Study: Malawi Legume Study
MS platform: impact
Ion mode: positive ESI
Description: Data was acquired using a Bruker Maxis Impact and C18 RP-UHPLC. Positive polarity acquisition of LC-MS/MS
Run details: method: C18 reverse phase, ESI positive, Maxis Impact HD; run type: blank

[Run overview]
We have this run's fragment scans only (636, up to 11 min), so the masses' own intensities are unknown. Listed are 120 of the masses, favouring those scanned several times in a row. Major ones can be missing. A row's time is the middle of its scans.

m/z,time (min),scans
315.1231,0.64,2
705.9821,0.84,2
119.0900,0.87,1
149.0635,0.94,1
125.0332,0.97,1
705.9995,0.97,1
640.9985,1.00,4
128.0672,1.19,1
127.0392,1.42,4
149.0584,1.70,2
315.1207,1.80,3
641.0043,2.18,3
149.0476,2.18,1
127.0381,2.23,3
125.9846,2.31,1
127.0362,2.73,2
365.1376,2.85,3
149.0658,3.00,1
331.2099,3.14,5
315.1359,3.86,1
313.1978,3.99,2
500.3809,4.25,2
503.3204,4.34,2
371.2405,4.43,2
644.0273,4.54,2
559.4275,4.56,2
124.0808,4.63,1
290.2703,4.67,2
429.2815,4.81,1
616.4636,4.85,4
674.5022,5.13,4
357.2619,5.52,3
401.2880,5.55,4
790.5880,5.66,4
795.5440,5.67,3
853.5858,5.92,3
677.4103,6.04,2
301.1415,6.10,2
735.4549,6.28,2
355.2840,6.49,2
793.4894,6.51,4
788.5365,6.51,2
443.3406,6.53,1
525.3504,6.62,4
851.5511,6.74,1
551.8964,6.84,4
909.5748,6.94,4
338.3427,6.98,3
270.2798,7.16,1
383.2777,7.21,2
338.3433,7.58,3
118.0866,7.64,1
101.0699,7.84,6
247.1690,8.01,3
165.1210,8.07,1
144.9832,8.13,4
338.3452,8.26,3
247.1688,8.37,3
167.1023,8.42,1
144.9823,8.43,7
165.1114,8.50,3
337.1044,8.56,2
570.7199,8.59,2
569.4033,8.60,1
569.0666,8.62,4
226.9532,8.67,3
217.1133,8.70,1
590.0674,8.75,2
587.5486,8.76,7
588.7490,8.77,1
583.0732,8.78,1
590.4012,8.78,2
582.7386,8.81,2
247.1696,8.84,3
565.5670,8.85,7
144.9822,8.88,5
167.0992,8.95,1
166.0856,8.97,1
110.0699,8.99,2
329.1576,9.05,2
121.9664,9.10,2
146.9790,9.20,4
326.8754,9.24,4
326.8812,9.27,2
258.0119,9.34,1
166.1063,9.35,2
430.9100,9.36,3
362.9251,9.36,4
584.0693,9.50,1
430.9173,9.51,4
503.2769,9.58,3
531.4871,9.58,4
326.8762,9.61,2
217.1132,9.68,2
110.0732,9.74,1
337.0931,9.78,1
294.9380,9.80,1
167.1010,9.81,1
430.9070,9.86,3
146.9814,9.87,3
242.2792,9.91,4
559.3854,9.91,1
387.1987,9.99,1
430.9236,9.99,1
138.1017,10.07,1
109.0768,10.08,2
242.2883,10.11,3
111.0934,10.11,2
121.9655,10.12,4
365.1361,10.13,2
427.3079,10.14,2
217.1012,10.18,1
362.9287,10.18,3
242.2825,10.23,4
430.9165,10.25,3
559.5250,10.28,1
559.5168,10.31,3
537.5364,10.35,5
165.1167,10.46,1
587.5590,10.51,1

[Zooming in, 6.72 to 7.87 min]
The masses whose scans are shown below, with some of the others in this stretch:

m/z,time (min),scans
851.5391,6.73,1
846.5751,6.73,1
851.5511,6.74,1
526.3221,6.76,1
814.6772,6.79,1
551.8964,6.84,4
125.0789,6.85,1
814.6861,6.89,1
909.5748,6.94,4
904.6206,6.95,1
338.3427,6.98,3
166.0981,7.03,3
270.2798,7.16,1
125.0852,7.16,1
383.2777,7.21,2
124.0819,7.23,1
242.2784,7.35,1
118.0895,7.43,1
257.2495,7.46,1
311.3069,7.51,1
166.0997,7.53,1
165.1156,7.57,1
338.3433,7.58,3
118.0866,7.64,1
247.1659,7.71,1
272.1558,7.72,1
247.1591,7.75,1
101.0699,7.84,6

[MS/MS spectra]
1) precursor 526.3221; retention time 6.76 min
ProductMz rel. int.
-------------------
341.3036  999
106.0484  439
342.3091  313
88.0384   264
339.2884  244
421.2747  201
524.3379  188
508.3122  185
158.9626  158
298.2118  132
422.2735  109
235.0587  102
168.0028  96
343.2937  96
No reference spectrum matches. Formula: undetermined. Neutral losses: H2O to 508.3122. Fragments with one fitting formula: 88.0384 C3H6NO2+.

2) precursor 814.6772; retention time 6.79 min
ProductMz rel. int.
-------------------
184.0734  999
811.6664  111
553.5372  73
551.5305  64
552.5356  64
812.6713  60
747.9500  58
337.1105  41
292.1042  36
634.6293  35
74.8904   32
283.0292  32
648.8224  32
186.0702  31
Ion formula probably C46H93N3O6P+. Estimated probability 0.58.
Annotated peaks:
184.0734 = C5H15NO4P+

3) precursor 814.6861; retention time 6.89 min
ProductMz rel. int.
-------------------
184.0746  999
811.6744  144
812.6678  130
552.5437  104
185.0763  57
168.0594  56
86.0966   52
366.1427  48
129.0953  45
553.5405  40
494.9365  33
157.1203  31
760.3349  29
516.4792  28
Probably SM 42:2;O2, C47H93N2O6P, as [M+H]+. The selected precursor is its M+1 isotope peak. Estimated probability 0.72.

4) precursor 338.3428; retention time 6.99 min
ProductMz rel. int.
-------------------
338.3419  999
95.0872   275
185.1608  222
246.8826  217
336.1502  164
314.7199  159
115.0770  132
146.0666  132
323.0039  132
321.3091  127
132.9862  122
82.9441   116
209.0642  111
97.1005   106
The ion is C22H44NO+. A better scan would help confirm this.

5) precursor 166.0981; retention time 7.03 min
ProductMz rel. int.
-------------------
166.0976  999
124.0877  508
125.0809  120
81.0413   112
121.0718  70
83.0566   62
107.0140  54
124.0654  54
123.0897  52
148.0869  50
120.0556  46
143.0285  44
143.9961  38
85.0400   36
Ion formula probably C8H12N3O+. A better scan would help confirm this.

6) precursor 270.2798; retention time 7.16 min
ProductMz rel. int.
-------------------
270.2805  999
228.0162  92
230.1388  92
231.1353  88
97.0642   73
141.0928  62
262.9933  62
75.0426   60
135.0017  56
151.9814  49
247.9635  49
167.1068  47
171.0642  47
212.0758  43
Ion formula probably C17H36NO+. A better scan would help confirm this.

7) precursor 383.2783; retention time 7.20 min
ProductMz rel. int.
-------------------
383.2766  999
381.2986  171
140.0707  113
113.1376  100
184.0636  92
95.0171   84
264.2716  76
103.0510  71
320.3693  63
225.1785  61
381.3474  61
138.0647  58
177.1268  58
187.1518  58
Ion formula probably C22H39O5+. A better scan would help confirm this.

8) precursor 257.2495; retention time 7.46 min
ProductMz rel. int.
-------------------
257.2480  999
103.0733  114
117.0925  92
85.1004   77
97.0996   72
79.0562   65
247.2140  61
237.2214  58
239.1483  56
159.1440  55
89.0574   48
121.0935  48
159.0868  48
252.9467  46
The ion is C16H33O2+. A better scan would help confirm this.

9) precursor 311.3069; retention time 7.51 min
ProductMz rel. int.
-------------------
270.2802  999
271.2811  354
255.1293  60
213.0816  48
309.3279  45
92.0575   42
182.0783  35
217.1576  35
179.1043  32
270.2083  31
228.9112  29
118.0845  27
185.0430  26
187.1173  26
Ion formula probably C19H39N2O+. A better scan would help confirm this. Estimated probability 0.68.
Annotated peaks:
270.2802 = C17H36NO+ (loss of C2H3N)

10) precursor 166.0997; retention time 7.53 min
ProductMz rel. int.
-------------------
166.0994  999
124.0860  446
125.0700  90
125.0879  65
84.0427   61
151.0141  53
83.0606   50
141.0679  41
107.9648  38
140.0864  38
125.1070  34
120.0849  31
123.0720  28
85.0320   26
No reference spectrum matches. Formula: undetermined. Fragments with one fitting formula: 83.0606 C4H7N2+.

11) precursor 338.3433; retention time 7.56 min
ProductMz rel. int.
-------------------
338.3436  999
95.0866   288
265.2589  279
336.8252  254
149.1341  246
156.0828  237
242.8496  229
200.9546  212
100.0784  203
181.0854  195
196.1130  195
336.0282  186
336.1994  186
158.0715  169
The ion is C22H44NO+. A better scan would help confirm this.

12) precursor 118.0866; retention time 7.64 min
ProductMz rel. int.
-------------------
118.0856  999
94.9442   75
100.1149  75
Ion formula probably C5H12NO2+. A better scan would help confirm this.

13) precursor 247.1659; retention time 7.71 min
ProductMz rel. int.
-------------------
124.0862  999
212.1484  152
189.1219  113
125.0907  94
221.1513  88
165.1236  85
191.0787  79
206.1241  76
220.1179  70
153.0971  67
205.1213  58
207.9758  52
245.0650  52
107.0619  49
Ion formula probably C12H19N6+. A better scan would help confirm this. Estimated probability 0.80.
Annotated peaks:
124.0862 = C6H10N3+ (loss of C6H9N3)
205.1213 = C9H13N6+ (loss of C3H6)
221.1513 = C10H17N6+ (loss of C2H2)

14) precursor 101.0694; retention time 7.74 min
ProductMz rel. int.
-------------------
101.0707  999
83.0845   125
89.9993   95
Ion formula probably C4H9N2O+.

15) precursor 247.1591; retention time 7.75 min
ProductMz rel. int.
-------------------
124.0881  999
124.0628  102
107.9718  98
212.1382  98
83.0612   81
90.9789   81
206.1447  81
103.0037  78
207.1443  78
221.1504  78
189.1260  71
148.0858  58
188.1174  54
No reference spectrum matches. Formula: undetermined. Fragments with one fitting formula: 83.0612 C4H7N2+.

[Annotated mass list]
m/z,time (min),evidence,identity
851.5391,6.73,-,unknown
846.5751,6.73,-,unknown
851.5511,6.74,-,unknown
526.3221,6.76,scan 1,unknown
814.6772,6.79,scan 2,tentatively C46H93N3O6P+
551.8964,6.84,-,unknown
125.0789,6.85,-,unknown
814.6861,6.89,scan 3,perhaps an isotope peak of C47H94N2O6P+
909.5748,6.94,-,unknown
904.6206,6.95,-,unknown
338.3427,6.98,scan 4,probably C22H44NO+
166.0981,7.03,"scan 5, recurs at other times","tentatively C8H12N3O+ (perhaps background, or a peak's tail)"
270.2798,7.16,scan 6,tentatively C17H36NO+
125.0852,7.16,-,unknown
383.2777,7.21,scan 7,tentatively C22H39O5+
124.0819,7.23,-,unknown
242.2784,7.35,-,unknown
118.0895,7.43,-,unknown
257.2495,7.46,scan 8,probably C16H33O2+
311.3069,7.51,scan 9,tentatively C19H39N2O+
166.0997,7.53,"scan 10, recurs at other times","unknown (perhaps background, or a peak's tail)"
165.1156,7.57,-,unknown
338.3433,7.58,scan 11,probably C22H44NO+
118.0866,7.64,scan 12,tentatively C5H12NO2+
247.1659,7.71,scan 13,tentatively C12H19N6+
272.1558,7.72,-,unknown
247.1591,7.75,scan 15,unknown
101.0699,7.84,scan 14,tentatively C4H9N2O+